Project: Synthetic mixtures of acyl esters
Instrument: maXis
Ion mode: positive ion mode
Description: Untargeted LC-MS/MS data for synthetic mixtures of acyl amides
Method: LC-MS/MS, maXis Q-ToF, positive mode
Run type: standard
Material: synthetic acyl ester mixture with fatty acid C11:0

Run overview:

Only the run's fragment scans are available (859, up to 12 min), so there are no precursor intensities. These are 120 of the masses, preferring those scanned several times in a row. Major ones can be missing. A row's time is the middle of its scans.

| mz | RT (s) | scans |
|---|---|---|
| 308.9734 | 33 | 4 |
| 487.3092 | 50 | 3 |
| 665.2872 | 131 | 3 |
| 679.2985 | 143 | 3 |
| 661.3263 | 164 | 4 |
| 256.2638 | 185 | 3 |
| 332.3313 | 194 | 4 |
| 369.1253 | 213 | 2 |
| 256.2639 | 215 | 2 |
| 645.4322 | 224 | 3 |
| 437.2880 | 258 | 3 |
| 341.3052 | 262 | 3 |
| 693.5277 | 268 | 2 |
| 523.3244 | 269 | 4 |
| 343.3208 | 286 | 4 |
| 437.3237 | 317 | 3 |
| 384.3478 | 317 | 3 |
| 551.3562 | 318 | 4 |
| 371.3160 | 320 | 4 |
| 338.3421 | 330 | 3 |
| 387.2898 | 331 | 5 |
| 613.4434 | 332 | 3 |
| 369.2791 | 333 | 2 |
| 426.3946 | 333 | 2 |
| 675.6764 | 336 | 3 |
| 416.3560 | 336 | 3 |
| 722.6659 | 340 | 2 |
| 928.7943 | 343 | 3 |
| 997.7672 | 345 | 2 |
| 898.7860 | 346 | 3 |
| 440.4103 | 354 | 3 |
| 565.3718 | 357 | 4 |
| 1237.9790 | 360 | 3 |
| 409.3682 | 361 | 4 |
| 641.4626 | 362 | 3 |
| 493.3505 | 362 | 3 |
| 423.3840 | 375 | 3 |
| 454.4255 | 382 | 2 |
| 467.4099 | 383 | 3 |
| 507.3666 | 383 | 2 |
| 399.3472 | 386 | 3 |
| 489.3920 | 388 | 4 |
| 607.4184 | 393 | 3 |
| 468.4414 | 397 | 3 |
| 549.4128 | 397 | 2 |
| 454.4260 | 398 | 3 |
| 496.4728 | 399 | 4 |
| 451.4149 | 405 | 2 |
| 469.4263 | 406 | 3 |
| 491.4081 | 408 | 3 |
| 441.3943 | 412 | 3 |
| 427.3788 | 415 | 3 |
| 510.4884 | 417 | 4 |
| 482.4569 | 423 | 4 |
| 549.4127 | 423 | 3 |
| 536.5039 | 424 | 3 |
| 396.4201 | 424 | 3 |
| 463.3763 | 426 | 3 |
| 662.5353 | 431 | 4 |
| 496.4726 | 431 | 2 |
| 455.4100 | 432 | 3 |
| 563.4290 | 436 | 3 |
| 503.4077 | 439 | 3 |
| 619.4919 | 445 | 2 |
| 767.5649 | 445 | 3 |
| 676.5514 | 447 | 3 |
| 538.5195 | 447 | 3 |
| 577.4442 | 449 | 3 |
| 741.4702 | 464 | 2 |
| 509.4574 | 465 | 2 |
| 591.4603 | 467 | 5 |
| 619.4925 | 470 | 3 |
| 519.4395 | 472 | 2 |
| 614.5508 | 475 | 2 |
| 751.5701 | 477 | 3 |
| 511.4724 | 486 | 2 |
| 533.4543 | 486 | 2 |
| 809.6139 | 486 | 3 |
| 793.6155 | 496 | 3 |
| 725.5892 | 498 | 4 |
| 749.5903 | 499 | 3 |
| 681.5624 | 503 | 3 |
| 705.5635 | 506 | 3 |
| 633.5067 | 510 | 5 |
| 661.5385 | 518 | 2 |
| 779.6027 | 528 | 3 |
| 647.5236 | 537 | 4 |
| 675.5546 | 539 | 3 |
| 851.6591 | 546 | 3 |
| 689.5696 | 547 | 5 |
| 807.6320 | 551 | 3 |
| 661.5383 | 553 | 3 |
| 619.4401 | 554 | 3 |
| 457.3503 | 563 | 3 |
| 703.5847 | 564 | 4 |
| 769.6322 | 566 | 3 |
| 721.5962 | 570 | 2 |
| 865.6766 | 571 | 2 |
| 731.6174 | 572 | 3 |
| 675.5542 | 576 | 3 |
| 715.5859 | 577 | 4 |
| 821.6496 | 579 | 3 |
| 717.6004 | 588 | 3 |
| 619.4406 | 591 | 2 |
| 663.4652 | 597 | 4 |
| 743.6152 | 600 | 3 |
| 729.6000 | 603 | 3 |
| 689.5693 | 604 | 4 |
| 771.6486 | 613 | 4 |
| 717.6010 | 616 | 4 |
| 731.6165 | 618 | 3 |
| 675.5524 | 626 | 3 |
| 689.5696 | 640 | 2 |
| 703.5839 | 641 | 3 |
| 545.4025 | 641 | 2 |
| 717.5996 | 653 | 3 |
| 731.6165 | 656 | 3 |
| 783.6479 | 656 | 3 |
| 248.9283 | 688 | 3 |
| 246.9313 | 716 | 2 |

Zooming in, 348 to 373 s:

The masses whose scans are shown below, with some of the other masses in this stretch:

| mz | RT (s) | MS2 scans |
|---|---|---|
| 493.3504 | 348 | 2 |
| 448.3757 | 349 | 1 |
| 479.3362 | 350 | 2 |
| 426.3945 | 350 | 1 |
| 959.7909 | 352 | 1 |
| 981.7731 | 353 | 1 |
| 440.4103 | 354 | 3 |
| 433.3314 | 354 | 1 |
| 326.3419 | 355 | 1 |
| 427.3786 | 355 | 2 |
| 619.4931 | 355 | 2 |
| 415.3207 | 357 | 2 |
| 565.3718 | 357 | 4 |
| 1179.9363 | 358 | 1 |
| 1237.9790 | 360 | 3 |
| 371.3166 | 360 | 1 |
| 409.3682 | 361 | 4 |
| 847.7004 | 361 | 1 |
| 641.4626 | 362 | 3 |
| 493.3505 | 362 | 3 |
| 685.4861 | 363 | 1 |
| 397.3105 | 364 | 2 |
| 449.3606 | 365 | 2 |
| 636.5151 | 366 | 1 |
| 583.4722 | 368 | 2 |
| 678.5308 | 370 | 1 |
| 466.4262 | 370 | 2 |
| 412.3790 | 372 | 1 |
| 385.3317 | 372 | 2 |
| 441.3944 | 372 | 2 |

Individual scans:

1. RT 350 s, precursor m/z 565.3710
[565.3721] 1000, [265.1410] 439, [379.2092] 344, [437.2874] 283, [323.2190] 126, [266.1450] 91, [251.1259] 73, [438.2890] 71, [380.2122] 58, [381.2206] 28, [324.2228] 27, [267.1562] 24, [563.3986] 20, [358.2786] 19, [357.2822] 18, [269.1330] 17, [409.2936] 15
C30H54NaO8+; most likely C30H54O8 as [M+Na]+. No structure assigned. (p = 0.94).
Peak formulas, by exact mass: 251.1259 = C12H20NaO4+; 265.1410 = C13H22NaO4+; 267.1562 = C13H24NaO4+; 323.2190 = C17H32NaO4+; 379.2092 = C19H32NaO6+; 437.2874 = C23H42NaO6+; 565.3721 = C30H54NaO8+ (precursor)

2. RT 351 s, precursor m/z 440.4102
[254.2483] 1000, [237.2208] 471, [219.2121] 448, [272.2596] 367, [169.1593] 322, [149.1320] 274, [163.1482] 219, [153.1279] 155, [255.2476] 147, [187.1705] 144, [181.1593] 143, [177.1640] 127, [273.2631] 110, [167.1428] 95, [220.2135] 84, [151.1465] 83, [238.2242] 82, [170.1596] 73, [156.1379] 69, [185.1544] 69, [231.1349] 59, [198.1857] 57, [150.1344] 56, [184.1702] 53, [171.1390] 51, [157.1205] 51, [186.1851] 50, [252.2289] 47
C27H54NO3+; most likely C27H53NO3 as [M+H]+. No structure assigned. (p = 0.98).
Peak formulas, by exact mass: 149.1320 = C11H17+; 153.1279 = C10H17O+; 156.1379 = C9H18NO+; 163.1482 = C12H19+; 167.1428 = C11H19O+; 169.1593 = C11H21O+; 171.1390 = C10H19O2+; 177.1640 = C13H21+; 181.1593 = C12H21O+; 184.1702 = C11H22NO+; 185.1544 = C11H21O2+; 186.1851 = C11H24NO+; 198.1857 = C12H24NO+; 237.2208 = C16H29O+; 254.2483 = C16H32NO+; 272.2596 = C16H34NO2+

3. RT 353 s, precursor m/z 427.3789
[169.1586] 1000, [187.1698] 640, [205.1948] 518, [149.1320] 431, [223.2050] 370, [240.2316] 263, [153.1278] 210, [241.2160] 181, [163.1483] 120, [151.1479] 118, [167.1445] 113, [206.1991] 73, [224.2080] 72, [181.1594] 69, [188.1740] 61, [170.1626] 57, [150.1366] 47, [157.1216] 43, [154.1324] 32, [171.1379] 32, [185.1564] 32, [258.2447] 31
C26H51O4+; most likely C26H50O4 as [M+H]+. No structure assigned. (p = 1.00). Class: Fatty Acyls.
Peak formulas, by exact mass: 149.1320 = C11H17+; 151.1479 = C11H19+; 153.1278 = C10H17O+; 157.1216 = C9H17O2+; 163.1483 = C12H19+; 169.1586 = C11H21O+; 181.1594 = C12H21O+; 187.1698 = C11H23O2+; 205.1948 = C15H25+; 223.2050 = C15H27O+; 241.2160 = C15H29O2+

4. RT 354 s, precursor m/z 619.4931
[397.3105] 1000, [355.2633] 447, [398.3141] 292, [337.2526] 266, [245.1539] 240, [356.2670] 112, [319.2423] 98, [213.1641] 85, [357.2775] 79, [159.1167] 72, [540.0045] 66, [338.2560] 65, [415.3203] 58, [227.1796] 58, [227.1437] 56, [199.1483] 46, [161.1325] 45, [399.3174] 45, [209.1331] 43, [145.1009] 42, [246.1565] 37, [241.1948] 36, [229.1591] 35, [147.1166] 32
Composition C38H67O6+; not identified further. Much of the strong signal is not assigned to this ion.

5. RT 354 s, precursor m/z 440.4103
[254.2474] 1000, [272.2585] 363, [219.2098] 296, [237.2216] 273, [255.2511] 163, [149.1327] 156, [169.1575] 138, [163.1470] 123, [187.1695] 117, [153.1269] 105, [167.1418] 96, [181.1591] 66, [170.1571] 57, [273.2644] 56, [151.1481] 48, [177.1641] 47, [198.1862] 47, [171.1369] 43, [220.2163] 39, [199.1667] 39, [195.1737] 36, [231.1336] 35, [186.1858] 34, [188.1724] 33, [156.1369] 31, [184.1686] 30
C27H54NO3+; most likely C27H53NO3 as [M+H]+. No structure assigned. (p = 0.98).
Peak formulas, by exact mass: 149.1327 = C11H17+; 151.1481 = C11H19+; 153.1269 = C10H17O+; 177.1641 = C13H21+; 181.1591 = C12H21O+; 187.1695 = C11H23O2+; 198.1862 = C12H24NO+; 219.2098 = C16H27+; 237.2216 = C16H29O+; 254.2474 = C16H32NO+; 272.2585 = C16H34NO2+

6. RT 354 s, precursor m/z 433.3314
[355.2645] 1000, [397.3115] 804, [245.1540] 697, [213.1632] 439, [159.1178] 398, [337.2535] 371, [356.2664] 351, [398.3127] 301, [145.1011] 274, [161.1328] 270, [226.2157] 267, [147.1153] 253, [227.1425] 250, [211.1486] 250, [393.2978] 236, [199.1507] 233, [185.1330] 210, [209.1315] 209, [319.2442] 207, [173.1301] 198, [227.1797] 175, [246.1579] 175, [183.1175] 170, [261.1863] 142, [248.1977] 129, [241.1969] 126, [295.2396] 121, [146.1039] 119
Composition C27H45O4+; not identified further. (p = 0.98). Class: Steroids and steroid derivatives.
Structure candidates for C27H46O5 [M+H-H2O]+, most likely first: CC(C)OC(=O)CCC(C)C1CCC2C3C(O)CC4CC(O)CCC4(C)C3CC(O)C12C: 0.39; CCCOC(=O)CCC(C)C1CCC2C3C(O)CC4CC(O)CCC4(C)C3CC(O)C12C: 0.12; CC(C)OC1CC2CC(O)CCC2(C)C2CC(O)C3(C)C(C(C)CCC(=O)O)CCC3C12: 0.04; CC(C)OC1CCC2(C)C(C1)CC(O)C1C2CC(O)C2(C)C(C(C)CCC(=O)O)CCC12: 0.04; something else: 0.41
Peak formulas, by exact mass: 145.1011 = C11H13+; 159.1178 = C12H15+; 161.1328 = C12H17+; 183.1175 = C14H15+; 185.1330 = C14H17+; 211.1486 = C16H19+; 213.1632 = C16H21+; 227.1425 = C16H19O+; 227.1797 = C17H23+; 245.1540 = C16H21O2+; 337.2535 = C24H33O+; 355.2645 = C24H35O2+; 397.3115 = C27H41O2+

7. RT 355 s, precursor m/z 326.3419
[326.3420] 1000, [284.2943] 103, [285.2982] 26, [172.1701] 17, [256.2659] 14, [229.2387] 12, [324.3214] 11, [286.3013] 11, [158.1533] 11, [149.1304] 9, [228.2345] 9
C21H44NO+; most likely C21H43NO as [M+H]+. No structure assigned. (p = 0.72).
Structure candidates for C21H43NO [M+H]+, most likely first: N-propyloctadecanamide, CCCCCCCCCCCCCCCCCC(=O)NCCC: 0.16; something else: 0.84
Peak formulas, by exact mass: 158.1533 = C9H20NO+; 172.1701 = C10H22NO+; 284.2943 = C18H38NO+; 326.3420 = C21H44NO+ (precursor)

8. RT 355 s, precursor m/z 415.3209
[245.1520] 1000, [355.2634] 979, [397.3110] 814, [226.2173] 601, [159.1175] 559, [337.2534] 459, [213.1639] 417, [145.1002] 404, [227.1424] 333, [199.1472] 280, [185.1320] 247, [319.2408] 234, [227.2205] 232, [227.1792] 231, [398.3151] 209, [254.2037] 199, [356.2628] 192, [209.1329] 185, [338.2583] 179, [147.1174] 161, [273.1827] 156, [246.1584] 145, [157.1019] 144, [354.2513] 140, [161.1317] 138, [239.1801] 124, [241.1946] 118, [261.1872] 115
Composition C27H43O3+; not identified further. (p = 1.00). Class: Steroids and steroid derivatives.
Peak formulas, by exact mass: 147.1174 = C11H15+; 157.1019 = C12H13+; 159.1175 = C12H15+; 161.1317 = C12H17+; 185.1320 = C14H17+; 199.1472 = C15H19+; 209.1329 = C16H17+; 213.1639 = C16H21+; 227.1424 = C16H19O+; 227.1792 = C17H23+; 239.1801 = C18H23+; 241.1946 = C18H25+; 254.2037 = C19H26+•; 337.2534 = C24H33O+; 355.2634 = C24H35O2+; 397.3110 = C27H41O2+

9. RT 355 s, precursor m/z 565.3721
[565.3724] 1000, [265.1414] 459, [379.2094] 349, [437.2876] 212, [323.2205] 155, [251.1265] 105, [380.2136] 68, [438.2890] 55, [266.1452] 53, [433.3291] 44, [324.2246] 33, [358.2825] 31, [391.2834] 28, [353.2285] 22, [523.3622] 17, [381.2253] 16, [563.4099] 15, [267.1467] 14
C30H54NaO8+; most likely C30H54O8 as [M+Na]+. No structure assigned. (p = 0.95).
Peak formulas, by exact mass: 265.1414 = C13H22NaO4+; 323.2205 = C17H32NaO4+; 379.2094 = C19H32NaO6+; 433.3291 = C25H46NaO4+; 437.2876 = C23H42NaO6+; 565.3724 = C30H54NaO8+ (precursor)

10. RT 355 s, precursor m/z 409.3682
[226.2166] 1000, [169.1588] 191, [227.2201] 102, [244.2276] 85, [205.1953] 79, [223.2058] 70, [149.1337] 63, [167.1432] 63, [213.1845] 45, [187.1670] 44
Tentative composition C26H49O3+. Another ion of the same compound would help confirm this. Much of the strong signal is not assigned to this ion.

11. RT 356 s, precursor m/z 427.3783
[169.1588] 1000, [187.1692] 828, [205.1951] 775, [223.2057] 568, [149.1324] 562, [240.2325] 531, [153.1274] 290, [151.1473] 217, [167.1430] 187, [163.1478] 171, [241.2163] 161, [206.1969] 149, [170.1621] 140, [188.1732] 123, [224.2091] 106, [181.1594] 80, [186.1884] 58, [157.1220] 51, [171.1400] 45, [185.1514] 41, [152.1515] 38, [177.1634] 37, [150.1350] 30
C26H51O4+; most likely C26H50O4 as [M+H]+. No structure assigned. (p = 1.00). Class: Fatty Acyls.
Peak formulas, by exact mass: 149.1324 = C11H17+; 151.1473 = C11H19+; 153.1274 = C10H17O+; 157.1220 = C9H17O2+; 163.1478 = C12H19+; 167.1430 = C11H19O+; 169.1588 = C11H21O+; 181.1594 = C12H21O+; 187.1692 = C11H23O2+; 205.1951 = C15H25+; 223.2057 = C15H27O+; 241.2163 = C15H29O2+

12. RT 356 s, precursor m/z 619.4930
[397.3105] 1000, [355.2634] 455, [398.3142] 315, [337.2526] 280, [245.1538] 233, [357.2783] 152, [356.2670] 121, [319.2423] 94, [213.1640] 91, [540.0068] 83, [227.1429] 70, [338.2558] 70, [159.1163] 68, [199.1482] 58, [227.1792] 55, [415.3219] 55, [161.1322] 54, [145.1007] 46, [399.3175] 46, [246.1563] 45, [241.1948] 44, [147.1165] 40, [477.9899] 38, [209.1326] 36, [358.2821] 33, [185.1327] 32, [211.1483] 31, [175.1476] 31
Composition C38H67O6+; not identified further. Much of the strong signal is not assigned to this ion.

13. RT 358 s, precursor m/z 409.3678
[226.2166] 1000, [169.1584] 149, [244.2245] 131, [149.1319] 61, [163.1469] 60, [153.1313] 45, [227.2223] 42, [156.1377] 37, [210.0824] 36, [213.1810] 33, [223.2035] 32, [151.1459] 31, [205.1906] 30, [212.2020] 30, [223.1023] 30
Tentative composition C26H49O3+. Another ion of the same compound would help confirm this. Much of the strong signal is not assigned to this ion.

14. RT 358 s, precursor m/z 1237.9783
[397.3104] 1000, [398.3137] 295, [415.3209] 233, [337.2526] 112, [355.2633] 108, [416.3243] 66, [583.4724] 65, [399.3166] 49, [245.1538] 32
C76H133O12+; most likely C38H66O6 as [2M+H]+. No structure assigned. (p = 0.77). Class: Steroids and steroid derivatives. Another ion of the same compound would help confirm this.
Peak formulas, by exact mass: 337.2526 = C24H33O+; 355.2633 = C24H35O2+; 397.3104 = C27H41O2+; 415.3209 = C27H43O3+

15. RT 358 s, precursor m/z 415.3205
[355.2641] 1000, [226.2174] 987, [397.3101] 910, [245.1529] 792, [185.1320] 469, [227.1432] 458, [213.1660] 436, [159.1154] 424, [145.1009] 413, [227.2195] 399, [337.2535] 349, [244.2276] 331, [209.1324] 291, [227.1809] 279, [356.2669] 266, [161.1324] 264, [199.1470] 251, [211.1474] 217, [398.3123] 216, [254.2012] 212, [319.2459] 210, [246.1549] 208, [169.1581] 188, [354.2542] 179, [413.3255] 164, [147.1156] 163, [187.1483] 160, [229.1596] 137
[M+H-2H2O]+ of C27H46O5; a weak lead is CC(C)OC(=O)CCC(C)C1CCC2C3C(O)CC4CC(O)CCC4(C)C3CC(O)C12C or something close to it. (p = 0.50). Class: Steroids and steroid derivatives.
Structure candidates for C27H46O5 [M+H-2H2O]+, most likely first: CC(C)OC(=O)CCC(C)C1CCC2C3C(O)CC4CC(O)CCC4(C)C3CC(O)C12C: 0.39; CCCOC(=O)CCC(C)C1CCC2C3C(O)CC4CC(O)CCC4(C)C3CC(O)C12C: 0.12; CC(C)OC1CCC2(C)C(C1)CC(O)C1C2CC(O)C2(C)C(C(C)CCC(=O)O)CCC12: 0.06; something else: 0.43
Peak formulas, by exact mass: 145.1009 = C11H13+; 161.1324 = C12H17+; 169.1581 = C11H21O+; 185.1320 = C14H17+; 187.1483 = C14H19+; 209.1324 = C16H17+; 211.1474 = C16H19+; 227.1432 = C16H19O+; 229.1596 = C16H21O+; 245.1529 = C16H21O2+; 337.2535 = C24H33O+; 354.2542 = C24H34O2+•; 355.2641 = C24H35O2+; 397.3101 = C27H41O2+

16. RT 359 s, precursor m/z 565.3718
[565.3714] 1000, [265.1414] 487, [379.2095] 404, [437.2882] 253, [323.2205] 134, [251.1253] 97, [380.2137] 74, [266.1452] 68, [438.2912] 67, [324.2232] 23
C30H54NaO8+; most likely C30H54O8 as [M+Na]+. No structure assigned. (p = 0.96).
Peak formulas, by exact mass: 251.1253 = C12H20NaO4+; 265.1414 = C13H22NaO4+; 379.2095 = C19H32NaO6+; 565.3714 = C30H54NaO8+ (precursor)

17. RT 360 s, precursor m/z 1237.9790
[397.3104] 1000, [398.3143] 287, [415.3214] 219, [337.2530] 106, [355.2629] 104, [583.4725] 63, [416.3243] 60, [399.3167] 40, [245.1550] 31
[2M+H]+ of C38H66O6; a weak lead is CCCCCCCCCCCCCC(=O)OC1CCC2(C)C(C1)CC(O)C1C2CC(O)C2(C)C(C(C)CCC(=O)O)CCC12 or something close to it. (p = 0.50). Class: Steroids and steroid derivatives. Another ion of the same compound would help confirm this.
Peak formulas, by exact mass: 337.2530 = C24H33O+; 355.2629 = C24H35O2+; 397.3104 = C27H41O2+; 415.3214 = C27H43O3+

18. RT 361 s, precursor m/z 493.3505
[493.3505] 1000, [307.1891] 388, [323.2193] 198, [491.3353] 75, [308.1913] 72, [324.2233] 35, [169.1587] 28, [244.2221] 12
C27H50NaO6+; most likely C27H50O6 as [M+Na]+. No structure assigned. (p = 0.92).
Peak formulas, by exact mass: 169.1587 = C11H21O+; 307.1891 = C16H28NaO4+; 323.2193 = C17H32NaO4+; 493.3505 = C27H50NaO6+ (precursor)

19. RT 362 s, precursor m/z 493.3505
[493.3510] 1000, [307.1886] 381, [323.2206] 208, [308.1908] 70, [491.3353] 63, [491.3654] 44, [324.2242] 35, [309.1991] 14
C27H50NaO6+; most likely C27H50O6 as [M+Na]+. No structure assigned. (p = 0.92).
Peak formulas, by exact mass: 307.1886 = C16H28NaO4+; 493.3510 = C27H50NaO6+ (precursor)

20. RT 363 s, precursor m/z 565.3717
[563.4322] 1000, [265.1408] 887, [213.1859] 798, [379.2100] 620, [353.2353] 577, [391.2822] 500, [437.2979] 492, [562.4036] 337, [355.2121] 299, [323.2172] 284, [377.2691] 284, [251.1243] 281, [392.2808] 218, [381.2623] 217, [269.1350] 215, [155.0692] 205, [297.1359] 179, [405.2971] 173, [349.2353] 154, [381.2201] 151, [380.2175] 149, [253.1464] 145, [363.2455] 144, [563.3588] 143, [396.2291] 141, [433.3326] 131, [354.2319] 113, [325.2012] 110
C30H54NaO8+; most likely C30H54O8 as [M+Na]+. No structure assigned. A better scan would help confirm this. (p = 0.89).
Peak formulas, by exact mass: 213.1859 = C13H25O2+; 265.1408 = C13H22NaO4+; 269.1350 = C12H22NaO5+; 325.2012 = C18H29O5+; 349.2353 = C19H34NaO4+; 355.2121 = C19H31O6+; 377.2691 = C23H37O4+; 379.2100 = C19H32NaO6+; 391.2822 = C22H40NaO4+; 405.2971 = C23H42NaO4+; 433.3326 = C27H45O4+

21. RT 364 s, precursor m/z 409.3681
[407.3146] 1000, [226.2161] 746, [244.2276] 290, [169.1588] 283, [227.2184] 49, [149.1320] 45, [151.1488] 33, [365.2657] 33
Tentative composition C26H49O3+. Another ion of the same compound would help confirm this. Much of the strong signal is not assigned to this ion.

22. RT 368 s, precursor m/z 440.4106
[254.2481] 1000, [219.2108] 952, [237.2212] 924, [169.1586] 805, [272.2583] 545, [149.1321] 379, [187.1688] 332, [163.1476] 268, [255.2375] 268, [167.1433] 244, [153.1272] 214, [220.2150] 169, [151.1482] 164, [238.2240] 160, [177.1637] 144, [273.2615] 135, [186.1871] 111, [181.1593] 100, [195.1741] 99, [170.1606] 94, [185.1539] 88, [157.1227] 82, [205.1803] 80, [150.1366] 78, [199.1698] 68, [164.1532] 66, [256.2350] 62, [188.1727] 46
C27H54NO3+; most likely C27H53NO3 as [M+H]+. No structure assigned. (p = 0.96).
Peak formulas, by exact mass: 149.1321 = C11H17+; 151.1482 = C11H19+; 153.1272 = C10H17O+; 157.1227 = C9H17O2+; 163.1476 = C12H19+; 167.1433 = C11H19O+; 169.1586 = C11H21O+; 177.1637 = C13H21+; 181.1593 = C12H21O+; 185.1539 = C11H21O2+; 187.1688 = C11H23O2+; 195.1741 = C13H23O+; 199.1698 = C12H23O2+; 205.1803 = C11H25O3+; 219.2108 = C16H27+; 237.2212 = C16H29O+; 254.2481 = C16H32NO+; 272.2583 = C16H34NO2+

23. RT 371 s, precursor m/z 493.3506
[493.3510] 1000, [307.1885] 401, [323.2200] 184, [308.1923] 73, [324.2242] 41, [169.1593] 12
C27H50NaO6+; most likely C27H50O6 as [M+Na]+. No structure assigned. (p = 0.92).
Peak formulas, by exact mass: 307.1885 = C16H28NaO4+; 323.2200 = C17H32NaO4+; 493.3510 = C27H50NaO6+ (precursor)

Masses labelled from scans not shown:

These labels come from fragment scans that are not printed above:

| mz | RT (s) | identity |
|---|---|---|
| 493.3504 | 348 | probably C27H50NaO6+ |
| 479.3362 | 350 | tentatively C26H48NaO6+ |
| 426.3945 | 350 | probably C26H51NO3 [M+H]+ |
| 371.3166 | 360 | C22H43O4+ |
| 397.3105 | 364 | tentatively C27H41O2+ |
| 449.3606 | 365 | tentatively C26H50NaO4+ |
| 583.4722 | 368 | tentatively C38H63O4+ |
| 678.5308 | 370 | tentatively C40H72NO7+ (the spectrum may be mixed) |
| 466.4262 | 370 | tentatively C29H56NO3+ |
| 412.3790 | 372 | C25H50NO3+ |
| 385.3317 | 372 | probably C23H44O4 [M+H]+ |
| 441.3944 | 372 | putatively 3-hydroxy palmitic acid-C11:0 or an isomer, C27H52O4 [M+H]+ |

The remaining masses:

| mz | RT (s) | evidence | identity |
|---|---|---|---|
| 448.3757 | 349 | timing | probably [M+Na]+ of the molecule that gives 426.3945 (C26H51NO3) |
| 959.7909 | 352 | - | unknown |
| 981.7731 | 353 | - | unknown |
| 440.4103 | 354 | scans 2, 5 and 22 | probably C27H53NO3 [M+H]+ |
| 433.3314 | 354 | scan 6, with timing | probably [M+H-H2O]+ of the molecule that gives 415.3207 (C27H46O5) |
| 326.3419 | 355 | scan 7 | probably C21H43NO [M+H]+ |
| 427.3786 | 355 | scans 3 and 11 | probably C26H50O4 [M+H]+ |
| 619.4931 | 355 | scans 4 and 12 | probably C38H67O6+ (the spectrum may be mixed) |
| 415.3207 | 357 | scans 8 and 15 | tentatively CC(C)OC(=O)CCC(C)C1CCC2C3C(O)CC4CC(O)CCC4(C)C3CC(O)C12C or an isomer, C27H46O5 [M+H-2H2O]+ |
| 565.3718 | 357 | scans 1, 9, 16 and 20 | probably C30H54O8 [M+Na]+ |
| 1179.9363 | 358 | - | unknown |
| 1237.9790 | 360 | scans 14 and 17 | tentatively CCCCCCCCCCCCCC(=O)OC1CCC2(C)C(C1)CC(O)C1C2CC(O)C2(C)C(C(C)CCC(=O)O)CCC12 or an isomer, C38H66O6 [2M+H]+ |
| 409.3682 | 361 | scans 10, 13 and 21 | tentatively C26H49O3+ (the spectrum may be mixed) |
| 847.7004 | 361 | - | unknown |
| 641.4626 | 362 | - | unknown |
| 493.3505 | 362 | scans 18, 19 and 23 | probably C27H50O6 [M+Na]+ |
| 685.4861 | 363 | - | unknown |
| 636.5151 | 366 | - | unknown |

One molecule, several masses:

- At 350 s, 2 masses probably come from one molecule, C26H51NO3: 426.3945 [M+H]+ and 448.3757 [M+Na]+.
- At 357 s, 2 masses probably come from one molecule, tentatively CC(C)OC(=O)CCC(C)C1CCC2C3C(O)CC4CC(O)CCC4(C)C3CC(O)C12C or an isomer (C27H46O5): 415.3207 [M+H-2H2O]+ and 433.3314 [M+H-H2O]+.